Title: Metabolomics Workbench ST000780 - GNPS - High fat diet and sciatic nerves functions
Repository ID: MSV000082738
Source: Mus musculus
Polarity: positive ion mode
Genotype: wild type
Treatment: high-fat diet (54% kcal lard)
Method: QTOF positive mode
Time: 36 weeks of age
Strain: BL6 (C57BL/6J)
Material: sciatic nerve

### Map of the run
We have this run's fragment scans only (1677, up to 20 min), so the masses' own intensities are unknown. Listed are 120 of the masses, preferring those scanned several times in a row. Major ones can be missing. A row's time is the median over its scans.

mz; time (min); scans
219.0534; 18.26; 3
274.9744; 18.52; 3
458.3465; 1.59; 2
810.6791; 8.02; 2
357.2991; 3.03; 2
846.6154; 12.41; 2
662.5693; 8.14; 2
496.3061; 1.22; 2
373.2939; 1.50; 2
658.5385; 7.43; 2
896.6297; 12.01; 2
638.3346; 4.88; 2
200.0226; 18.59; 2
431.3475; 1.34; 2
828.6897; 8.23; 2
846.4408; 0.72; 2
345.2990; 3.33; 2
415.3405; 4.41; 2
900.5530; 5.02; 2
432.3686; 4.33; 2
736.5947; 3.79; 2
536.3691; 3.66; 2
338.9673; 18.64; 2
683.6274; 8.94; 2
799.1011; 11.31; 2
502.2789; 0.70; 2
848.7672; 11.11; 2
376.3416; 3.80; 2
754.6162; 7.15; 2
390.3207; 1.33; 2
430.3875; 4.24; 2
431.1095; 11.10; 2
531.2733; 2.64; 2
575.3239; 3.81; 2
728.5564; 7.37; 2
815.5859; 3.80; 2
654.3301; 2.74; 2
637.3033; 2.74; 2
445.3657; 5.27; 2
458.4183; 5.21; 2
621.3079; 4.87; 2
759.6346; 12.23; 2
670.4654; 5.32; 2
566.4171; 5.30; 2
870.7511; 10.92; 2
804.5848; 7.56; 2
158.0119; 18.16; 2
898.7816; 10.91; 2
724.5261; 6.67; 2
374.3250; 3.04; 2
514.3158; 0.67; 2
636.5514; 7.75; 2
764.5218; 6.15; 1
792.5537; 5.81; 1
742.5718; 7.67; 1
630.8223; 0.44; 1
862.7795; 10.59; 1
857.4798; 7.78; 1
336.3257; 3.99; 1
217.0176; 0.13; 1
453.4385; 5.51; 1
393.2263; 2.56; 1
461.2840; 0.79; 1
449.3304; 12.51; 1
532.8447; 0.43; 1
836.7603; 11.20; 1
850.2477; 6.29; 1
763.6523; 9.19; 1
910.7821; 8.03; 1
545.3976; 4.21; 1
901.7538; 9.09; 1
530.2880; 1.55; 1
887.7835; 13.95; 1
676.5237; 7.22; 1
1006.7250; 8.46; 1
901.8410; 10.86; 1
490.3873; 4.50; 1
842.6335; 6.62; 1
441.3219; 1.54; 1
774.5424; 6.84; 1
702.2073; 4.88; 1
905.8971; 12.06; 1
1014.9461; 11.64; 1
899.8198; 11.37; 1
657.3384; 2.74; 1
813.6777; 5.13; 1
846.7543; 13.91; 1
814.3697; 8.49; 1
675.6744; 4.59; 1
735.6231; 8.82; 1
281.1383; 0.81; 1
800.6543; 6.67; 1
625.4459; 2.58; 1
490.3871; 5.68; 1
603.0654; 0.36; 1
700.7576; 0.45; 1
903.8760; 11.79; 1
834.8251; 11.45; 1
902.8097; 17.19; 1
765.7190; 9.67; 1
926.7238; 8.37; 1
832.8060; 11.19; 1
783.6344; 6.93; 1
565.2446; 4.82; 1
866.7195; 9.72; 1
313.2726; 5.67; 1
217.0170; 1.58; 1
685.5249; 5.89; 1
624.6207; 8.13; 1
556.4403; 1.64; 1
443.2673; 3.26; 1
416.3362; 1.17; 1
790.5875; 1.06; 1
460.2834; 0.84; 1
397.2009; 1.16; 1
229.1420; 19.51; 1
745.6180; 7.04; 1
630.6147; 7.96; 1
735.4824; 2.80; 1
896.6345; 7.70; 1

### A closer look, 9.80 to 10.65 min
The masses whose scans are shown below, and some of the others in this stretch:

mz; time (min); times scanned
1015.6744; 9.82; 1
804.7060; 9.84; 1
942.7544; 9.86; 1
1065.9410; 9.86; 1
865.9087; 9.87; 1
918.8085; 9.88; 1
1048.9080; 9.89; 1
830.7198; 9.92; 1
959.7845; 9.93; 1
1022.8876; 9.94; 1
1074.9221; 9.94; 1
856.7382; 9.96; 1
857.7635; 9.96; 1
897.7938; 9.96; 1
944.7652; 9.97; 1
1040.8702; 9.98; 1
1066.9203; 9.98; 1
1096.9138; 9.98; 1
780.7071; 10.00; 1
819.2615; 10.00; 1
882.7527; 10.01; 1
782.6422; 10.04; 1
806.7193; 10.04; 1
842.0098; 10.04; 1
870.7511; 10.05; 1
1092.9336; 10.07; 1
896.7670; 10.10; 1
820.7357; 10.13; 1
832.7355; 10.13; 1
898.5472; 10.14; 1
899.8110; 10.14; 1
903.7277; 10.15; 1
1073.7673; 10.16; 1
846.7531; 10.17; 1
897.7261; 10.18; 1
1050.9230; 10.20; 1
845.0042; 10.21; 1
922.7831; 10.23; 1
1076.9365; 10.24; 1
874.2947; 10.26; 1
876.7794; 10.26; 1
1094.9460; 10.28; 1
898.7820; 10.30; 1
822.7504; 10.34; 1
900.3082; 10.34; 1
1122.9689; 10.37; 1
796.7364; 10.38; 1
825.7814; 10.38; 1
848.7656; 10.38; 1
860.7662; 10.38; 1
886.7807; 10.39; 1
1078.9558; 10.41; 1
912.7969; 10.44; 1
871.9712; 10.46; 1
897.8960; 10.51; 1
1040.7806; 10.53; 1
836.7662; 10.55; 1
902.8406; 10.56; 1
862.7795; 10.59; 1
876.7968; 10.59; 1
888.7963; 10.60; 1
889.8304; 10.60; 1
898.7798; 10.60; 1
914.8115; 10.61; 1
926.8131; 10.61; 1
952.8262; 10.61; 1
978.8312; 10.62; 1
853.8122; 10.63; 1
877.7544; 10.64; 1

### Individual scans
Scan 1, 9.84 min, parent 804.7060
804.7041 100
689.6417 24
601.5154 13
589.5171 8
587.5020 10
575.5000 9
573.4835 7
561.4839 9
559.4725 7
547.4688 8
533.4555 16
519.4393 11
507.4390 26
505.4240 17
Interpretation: Composition C50H94NO6+; not identified further. (p = 0.97).
Fragment ions: 505.4240 C32H57O4+ | 507.4390 C32H59O4+ | 519.4393 C33H59O4+ | 533.4555 C34H61O4+ | 559.4725 C36H63O4+ | 587.5020 C38H67O4+ | 589.5171 C38H69O4+ | 689.6417 C45H85O4+ loss of C5H9NO2 | 804.7041 C50H94NO6+ precursor

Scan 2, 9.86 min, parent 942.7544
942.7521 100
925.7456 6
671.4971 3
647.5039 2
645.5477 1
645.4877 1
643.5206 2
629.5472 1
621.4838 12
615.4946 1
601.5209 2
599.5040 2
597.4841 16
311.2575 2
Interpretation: [M+NH4]+ of TG 58:11, C61H96O6 (rule-based lipid annotation).
Fragment ions: 311.2575 C19H35O3+ | 599.5040 C39H67O4+ | 601.5209 C39H69O4+ | 629.5472 C41H73O4+ | 643.5206 C40H69NO5+• | 645.4877 C43H65O4+ | 645.5477 C41H73O5+ | 647.5039 C43H67O4+ | 671.4971 C44H65NO4+• | 942.7521 C61H100NO6+ precursor

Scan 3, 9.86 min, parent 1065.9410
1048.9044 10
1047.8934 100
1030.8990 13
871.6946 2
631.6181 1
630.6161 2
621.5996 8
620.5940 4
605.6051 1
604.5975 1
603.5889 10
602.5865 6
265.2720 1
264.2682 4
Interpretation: Tentative composition C64H125N2O9+. Another ion of the same compound would help confirm this.

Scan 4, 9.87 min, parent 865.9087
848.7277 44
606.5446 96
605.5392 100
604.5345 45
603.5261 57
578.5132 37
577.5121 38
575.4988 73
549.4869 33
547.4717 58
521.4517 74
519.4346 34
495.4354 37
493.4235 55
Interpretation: Not annotated.

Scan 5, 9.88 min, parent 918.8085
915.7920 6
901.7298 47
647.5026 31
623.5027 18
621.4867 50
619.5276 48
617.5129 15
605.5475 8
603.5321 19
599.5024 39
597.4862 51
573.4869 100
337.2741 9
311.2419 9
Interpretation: Tentative composition C57H108NO7+.

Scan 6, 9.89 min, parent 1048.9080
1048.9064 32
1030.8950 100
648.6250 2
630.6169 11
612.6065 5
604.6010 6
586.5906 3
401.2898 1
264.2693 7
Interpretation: Tentative composition C64H122NO9+.

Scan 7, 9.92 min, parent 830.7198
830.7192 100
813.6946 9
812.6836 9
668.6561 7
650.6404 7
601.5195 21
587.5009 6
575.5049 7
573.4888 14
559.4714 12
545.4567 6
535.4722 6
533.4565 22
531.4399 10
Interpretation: Composition C52H96NO6+; not identified further. (p = 0.99).
Fragment ions: 531.4399 C34H59O4+ | 533.4565 C34H61O4+ | 535.4722 C34H63O4+ | 545.4567 C35H61O4+ | 559.4714 C36H63O4+ | 573.4888 C37H65O4+ | 575.5049 C37H67O4+ | 587.5009 C38H67O4+ | 601.5195 C39H69O4+ | 650.6404 C46H82O+• | 668.6561 C42H86NO4+ loss of C10H10O2 | 813.6946 C52H93O6+ loss of NH3 | 830.7192 C52H96NO6+ precursor

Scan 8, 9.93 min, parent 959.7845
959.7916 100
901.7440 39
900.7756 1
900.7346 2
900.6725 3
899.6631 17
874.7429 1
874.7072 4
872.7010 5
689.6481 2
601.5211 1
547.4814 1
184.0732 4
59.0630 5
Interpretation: Tentative composition C61H103N2O6+. Another ion of the same compound would help confirm this. (p = 0.57).
Fragment ions: 689.6481 C45H85O4+ | 874.7072 C60H92NO3+ | 901.7440 C58H97N2O5+ loss of C3H6O | 959.7916 C61H103N2O6+ precursor

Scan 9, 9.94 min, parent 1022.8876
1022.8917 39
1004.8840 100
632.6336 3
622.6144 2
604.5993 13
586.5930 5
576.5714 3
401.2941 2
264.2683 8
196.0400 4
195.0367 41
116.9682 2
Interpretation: Likely formula C62H119NO9 ([M+H]+, ion C62H120NO9+). (p = 0.88). Likely class: Sphingolipids. This scan alone may not settle the call.
Fragment ions: 264.2683 C18H34N+ | 586.5930 C40H76NO+ | 1004.8840 C62H118NO8+ loss of H2O | 1022.8917 C62H120NO9+ precursor
Structure candidates for C62H119NO9 [M+H]+, most likely first: CCCCCCCCCCCCCC=CC(O)C(COC1OC(CO)C(O)C(O)C1OC(=O)CCCCCCCCCCCCCCC)NC(=O)CCCCCCCCCCCCCCCCCCCCC (in silico), p=0.16 | CCCCCCCCCCCCCC=CC(O)C(COC1OC(COC(=O)CCCCCCCCCCCCCCC)C(O)C(O)C1O)NC(=O)CCCCCCCCCCCCCCCCCCCCC (in silico), p=0.03 | not listed, p=0.81

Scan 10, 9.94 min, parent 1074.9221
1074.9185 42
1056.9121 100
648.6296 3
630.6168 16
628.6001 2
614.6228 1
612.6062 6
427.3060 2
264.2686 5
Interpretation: Likely formula C66H123NO9 ([M+H]+, ion C66H124NO9+). (p = 0.96). Likely class: Sphingolipids.
Fragment ions: 264.2686 C18H34N+ | 630.6168 C42H80NO2+ | 1056.9121 C66H122NO8+ loss of H2O | 1074.9185 C66H124NO9+ precursor
Structure candidates for C66H123NO9 [M+H]+, most likely first: CCCCCCC=CCCCCCCCCCC(=O)OC1C(OCC(NC(=O)CCCCCCCCCCCCCC=CCCCCCCCC)C(O)C=CCCCCCCCCCCCCC)OC(CO)C(O)C1O (in silico), p=0.17 | not listed, p=0.83

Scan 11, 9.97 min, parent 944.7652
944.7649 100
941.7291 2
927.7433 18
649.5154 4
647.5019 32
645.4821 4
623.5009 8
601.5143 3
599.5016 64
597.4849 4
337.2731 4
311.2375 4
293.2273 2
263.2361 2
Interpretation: Level 3: TG 58:10 | C61H98O6 | [M+NH4]+.
Fragment ions: 311.2375 C22H31O+ | 337.2731 C21H37O3+ | 597.4849 C39H65O4+ | 599.5016 C39H67O4+ | 623.5009 C41H67O4+ | 647.5019 C43H67O4+ | 927.7433 C61H99O6+ loss of NH3 | 944.7649 C61H102NO6+ precursor

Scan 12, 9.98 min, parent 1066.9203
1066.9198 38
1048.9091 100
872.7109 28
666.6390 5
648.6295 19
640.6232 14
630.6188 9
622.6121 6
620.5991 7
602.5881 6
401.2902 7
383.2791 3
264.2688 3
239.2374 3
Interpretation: [M+H]+ of C64H123NO10; a weak lead is CCCCCCCCCCCC=CC(O)C(COC1OC(CO)C(O)C(O)C1OC(=O)CCCCCCCCCCCCCCC)NC(=O)C(O)CCCCCCCCCCCCCCCCCCCCCCCC or something close to it. (p = 0.53).
Fragment ions: 401.2902 C22H41O6+ | 602.5881 C40H76NO2+ | 620.5991 C40H78NO3+ | 622.6121 C40H80NO3+ | 630.6188 C42H80NO2+ | 640.6232 C40H82NO4+ | 648.6295 C42H82NO3+ | 666.6390 C42H84NO4+ | 1048.9091 C64H122NO9+ loss of H2O | 1066.9198 C64H124NO10+ precursor

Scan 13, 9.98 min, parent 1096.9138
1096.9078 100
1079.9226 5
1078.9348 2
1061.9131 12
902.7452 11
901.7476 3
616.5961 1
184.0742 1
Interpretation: Tentative composition C66H123NNaO9+. Another ion of the same compound would help confirm this.

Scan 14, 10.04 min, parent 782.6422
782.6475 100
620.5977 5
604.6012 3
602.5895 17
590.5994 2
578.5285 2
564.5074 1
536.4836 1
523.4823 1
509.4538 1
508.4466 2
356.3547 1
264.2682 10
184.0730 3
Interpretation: A weak lead: HexCer 40:2;O2, C46H87NO8, [M+H]+. (p = 0.53).
Fragment ions: 264.2682 C18H34N+ | 356.3547 C22H46NO2+ | 602.5895 C40H76NO2+ loss of C6H12O6 | 604.6012 C40H78NO2+ loss of C6H10O6 | 620.5977 C40H78NO3+ loss of C6H10O5 | 782.6475 C46H88NO8+ precursor

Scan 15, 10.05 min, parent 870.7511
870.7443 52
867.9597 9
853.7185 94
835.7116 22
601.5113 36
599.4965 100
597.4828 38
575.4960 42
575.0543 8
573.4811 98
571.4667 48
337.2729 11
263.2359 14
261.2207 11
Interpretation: Formula only (level 4): ion C55H100NO6+; adduct uncertain.
Fragment ions: 261.2207 C18H29O+ | 263.2359 C18H31O+ | 337.2729 C21H37O3+ | 573.4811 C36H63NO4+• | 575.4960 C36H65NO4+• | 599.4965 C38H65NO4+• | 601.5113 C38H67NO4+•

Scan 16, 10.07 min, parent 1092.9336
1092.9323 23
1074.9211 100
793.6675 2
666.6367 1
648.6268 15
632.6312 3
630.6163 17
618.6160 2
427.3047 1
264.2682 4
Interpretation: Composition C66H126NO10+; not identified further.

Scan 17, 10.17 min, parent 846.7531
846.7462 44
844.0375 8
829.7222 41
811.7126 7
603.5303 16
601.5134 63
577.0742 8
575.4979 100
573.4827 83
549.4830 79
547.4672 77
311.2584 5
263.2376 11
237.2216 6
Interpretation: Composition C53H100NO6+; not identified further. This scan alone may not settle the call.

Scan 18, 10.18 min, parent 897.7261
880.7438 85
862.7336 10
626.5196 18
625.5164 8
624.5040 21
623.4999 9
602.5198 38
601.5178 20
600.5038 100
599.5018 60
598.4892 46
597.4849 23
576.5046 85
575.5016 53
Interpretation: Tentative composition C55H102KO6+. Another ion of the same compound would help confirm this.

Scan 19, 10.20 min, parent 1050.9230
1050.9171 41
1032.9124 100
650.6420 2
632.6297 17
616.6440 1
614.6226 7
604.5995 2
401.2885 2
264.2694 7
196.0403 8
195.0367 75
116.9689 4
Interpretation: Likely formula C64H123NO9 ([M+H]+, ion C64H124NO9+). (p = 0.95).
Fragment ions: 264.2694 C18H34N+ | 614.6226 C42H80NO+ | 1032.9124 C64H122NO8+ loss of H2O
Structure candidates for C64H123NO9 [M+H]+, most likely first: CCCCCCCCCCCCCC=CC(O)C(COC1OC(CO)C(O)C(O)C1OC(=O)CCCCCCCCCCCCCCC)NC(=O)CCCCCCCCCCCCCCCCCCCCCCC (in silico), p=0.17 | CCCCCCCCCCCCCC=CC(O)C(COC1OC(COC(=O)CCCCCCCCCCCCCCC)C(O)C(O)C1O)NC(=O)CCCCCCCCCCCCCCCCCCCCCCC (in silico), p=0.06 | not listed, p=0.77

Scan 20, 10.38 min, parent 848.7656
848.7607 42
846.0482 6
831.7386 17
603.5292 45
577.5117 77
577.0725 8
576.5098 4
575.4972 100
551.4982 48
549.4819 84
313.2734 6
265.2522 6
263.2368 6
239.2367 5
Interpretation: Tentative composition C53H102NO6+. Another ion of the same compound would help confirm this.

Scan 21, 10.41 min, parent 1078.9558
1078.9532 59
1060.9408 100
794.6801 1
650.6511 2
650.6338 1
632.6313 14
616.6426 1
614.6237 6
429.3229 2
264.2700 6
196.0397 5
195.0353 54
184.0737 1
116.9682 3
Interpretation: Composition C66H128NO9+; not identified further. This scan alone may not settle the call.

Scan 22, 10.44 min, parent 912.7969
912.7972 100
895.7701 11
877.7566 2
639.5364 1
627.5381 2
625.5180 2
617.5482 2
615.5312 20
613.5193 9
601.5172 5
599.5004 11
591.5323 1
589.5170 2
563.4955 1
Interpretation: Composition C58H106NO6+; not identified further.

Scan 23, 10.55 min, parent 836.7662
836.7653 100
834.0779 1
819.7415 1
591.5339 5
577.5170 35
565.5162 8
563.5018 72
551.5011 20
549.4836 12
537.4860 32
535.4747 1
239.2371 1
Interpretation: [M+NH4]+ of TG 49:1, C52H98O6 (rule-based lipid annotation). Only the total of carbons and double bonds is known.
Fragment ions: 537.4860 C34H65O4+ | 551.5011 C35H67O4+ | 563.5018 C36H67O4+ | 565.5162 C36H69O4+ | 577.5170 C37H69O4+ | 591.5339 C38H71O4+ | 836.7653 C52H102NO6+ precursor

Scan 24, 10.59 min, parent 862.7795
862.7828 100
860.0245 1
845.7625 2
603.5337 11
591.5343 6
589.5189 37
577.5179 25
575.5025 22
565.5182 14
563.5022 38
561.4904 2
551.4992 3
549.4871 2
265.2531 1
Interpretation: Level 3: TG 51:2 | C54H100O6 | [M+NH4]+.
Fragment ions: 549.4871 C35H65O4+ | 561.4904 C36H65O4+ | 563.5022 C36H67O4+ | 565.5182 C36H69O4+ | 575.5025 C37H67O4+ | 577.5179 C37H69O4+ | 589.5189 C38H69O4+ | 591.5343 C38H71O4+ | 603.5337 C39H71O4+ | 845.7625 C54H101O6+ loss of NH3 | 862.7828 C54H104NO6+ precursor

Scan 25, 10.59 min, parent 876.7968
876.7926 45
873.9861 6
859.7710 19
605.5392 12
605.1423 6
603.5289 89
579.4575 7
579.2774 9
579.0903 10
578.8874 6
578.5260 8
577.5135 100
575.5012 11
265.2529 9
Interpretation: Tentative composition C55H106NO6+. This spectrum alone may not be enough to confirm it.

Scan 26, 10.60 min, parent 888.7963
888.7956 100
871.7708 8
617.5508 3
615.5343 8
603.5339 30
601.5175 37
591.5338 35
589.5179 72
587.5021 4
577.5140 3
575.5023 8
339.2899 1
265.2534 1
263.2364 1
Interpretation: Lipid: TG 53:3 (C56H102O6, [M+NH4]+).
Fragment ions: 575.5023 C37H67O4+ | 587.5021 C38H67O4+ | 589.5179 C38H69O4+ | 591.5338 C38H71O4+ | 601.5175 C39H69O4+ | 603.5339 C39H71O4+ | 615.5343 C40H71O4+ | 871.7708 C56H103O6+ loss of NH3 | 888.7956 C56H106NO6+ precursor

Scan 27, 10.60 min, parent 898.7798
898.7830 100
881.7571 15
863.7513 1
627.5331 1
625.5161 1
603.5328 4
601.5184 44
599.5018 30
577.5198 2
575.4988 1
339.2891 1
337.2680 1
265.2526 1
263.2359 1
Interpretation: Lipid: TG 54:5 (C57H100O6, [M+NH4]+). Only the total of carbons and double bonds is known.
Fragment ions: 577.5198 C37H69O4+ | 599.5018 C39H67O4+ | 601.5184 C39H69O4+ | 603.5328 C39H71O4+ | 881.7571 C57H101O6+ loss of NH3 | 898.7830 C57H104NO6+ precursor

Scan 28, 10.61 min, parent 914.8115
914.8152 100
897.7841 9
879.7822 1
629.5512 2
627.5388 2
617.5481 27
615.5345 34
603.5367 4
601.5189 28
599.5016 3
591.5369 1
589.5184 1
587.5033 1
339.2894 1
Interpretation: Composition C58H108NO6+; not identified further. (p = 1.00).
Fragment ions: 589.5184 C38H69O4+ | 599.5016 C39H67O4+ | 601.5189 C39H69O4+ | 603.5367 C39H71O4+ | 615.5345 C40H71O4+ | 617.5481 C40H73O4+ | 627.5388 C41H71O4+ | 629.5512 C41H73O4+ | 914.8152 C58H108NO6+ precursor

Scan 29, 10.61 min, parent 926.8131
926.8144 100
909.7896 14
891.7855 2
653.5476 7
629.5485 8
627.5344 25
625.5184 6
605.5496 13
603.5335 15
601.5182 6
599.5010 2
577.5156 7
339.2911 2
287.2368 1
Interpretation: [M+NH4]+ of TG 56:5, C59H104O6 (rule-based lipid annotation).
Fragment ions: 287.2368 C20H31O+ | 339.2911 C21H39O3+ | 599.5010 C39H67O4+ | 601.5182 C39H69O4+ | 603.5335 C39H71O4+ | 605.5496 C39H73O4+ | 625.5184 C41H69O4+ | 627.5344 C41H71O4+ | 629.5485 C41H73O4+ | 653.5476 C43H73O4+ | 891.7855 C59H103O5+ loss of H2O + NH3 | 909.7896 C59H105O6+ loss of NH3 | 926.8144 C59H108NO6+ precursor

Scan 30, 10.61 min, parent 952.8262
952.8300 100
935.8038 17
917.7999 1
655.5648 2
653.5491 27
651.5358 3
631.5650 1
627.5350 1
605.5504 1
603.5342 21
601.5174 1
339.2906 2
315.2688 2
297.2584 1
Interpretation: Level 3: TG 58:6 | C61H106O6 | [M+NH4]+.
Fragment ions: 315.2688 C22H35O+ | 339.2906 C21H39O3+ | 601.5174 C39H69O4+ | 603.5342 C39H71O4+ | 605.5504 C39H73O4+ | 651.5358 C43H71O4+ | 653.5491 C43H73O4+ | 655.5648 C43H75O4+ | 917.7999 C61H105O5+ loss of H2O + NH3 | 935.8038 C61H107O6+ loss of NH3 | 952.8300 C61H110NO6+ precursor

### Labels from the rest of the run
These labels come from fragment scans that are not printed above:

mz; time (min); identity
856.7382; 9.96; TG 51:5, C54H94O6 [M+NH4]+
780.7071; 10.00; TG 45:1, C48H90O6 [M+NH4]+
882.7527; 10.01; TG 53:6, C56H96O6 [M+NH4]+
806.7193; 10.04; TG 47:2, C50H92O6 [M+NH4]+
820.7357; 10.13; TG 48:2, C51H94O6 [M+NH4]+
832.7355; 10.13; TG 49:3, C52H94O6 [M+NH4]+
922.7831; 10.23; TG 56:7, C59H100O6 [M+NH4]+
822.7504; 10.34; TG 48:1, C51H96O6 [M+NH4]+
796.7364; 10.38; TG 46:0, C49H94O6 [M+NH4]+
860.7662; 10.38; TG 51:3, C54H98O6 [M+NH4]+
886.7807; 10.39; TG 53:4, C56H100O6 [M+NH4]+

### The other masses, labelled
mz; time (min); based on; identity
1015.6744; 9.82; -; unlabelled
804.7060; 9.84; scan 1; C50H94NO6+
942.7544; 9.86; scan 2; TG 58:11, C61H96O6 [M+NH4]+
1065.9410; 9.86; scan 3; tentatively C64H125N2O9+
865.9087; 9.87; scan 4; unlabelled
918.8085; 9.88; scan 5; tentatively C57H108NO7+
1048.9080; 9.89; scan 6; tentatively C64H122NO9+
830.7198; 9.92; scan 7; C52H96NO6+
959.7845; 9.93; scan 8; tentatively C61H103N2O6+
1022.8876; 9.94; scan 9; probably C62H119NO9 [M+H]+
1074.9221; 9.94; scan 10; probably C66H123NO9 [M+H]+
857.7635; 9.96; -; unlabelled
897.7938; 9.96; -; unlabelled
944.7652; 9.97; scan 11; TG 58:10, C61H98O6 [M+NH4]+
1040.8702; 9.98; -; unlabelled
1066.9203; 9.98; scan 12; tentatively CCCCCCCCCCCC=CC(O)C(COC1OC(CO)C(O)C(O)C1OC(=O)CCCCCCCCCCCCCCC)NC(=O)C(O)CCCCCCCCCCCCCCCCCCCCCCCC or an isomer, C64H123NO10 [M+H]+
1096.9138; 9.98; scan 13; tentatively C66H123NNaO9+
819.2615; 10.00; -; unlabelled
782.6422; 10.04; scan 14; tentatively HexCer 40:2;O2, C46H87NO8 [M+H]+
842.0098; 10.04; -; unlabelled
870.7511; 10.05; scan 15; C55H100NO6+
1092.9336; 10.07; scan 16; probably C66H126NO10+
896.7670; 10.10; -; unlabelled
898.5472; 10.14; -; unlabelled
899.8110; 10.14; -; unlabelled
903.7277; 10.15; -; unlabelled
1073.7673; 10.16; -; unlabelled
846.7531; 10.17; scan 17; probably C53H100NO6+
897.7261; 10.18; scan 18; tentatively C55H102KO6+
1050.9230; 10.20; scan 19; probably C64H123NO9 [M+H]+
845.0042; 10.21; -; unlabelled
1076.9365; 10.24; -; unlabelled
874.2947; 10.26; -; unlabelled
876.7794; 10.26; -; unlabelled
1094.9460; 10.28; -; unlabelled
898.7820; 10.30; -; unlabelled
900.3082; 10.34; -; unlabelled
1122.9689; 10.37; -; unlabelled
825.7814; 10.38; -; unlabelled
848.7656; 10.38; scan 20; tentatively C53H102NO6+
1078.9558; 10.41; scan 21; probably C66H128NO9+
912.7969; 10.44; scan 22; probably C58H106NO6+
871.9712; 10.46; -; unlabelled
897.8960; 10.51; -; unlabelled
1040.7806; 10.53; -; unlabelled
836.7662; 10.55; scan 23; TG 49:1, C52H98O6 [M+NH4]+
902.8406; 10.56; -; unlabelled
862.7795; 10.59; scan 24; TG 51:2, C54H100O6 [M+NH4]+
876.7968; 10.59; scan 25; tentatively C55H106NO6+
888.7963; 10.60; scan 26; TG 53:3, C56H102O6 [M+NH4]+
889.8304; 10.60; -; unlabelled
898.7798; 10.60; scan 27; TG 54:5, C57H100O6 [M+NH4]+
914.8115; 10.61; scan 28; C58H108NO6+
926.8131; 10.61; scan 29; TG 56:5, C59H104O6 [M+NH4]+
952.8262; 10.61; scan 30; TG 58:6, C61H106O6 [M+NH4]+
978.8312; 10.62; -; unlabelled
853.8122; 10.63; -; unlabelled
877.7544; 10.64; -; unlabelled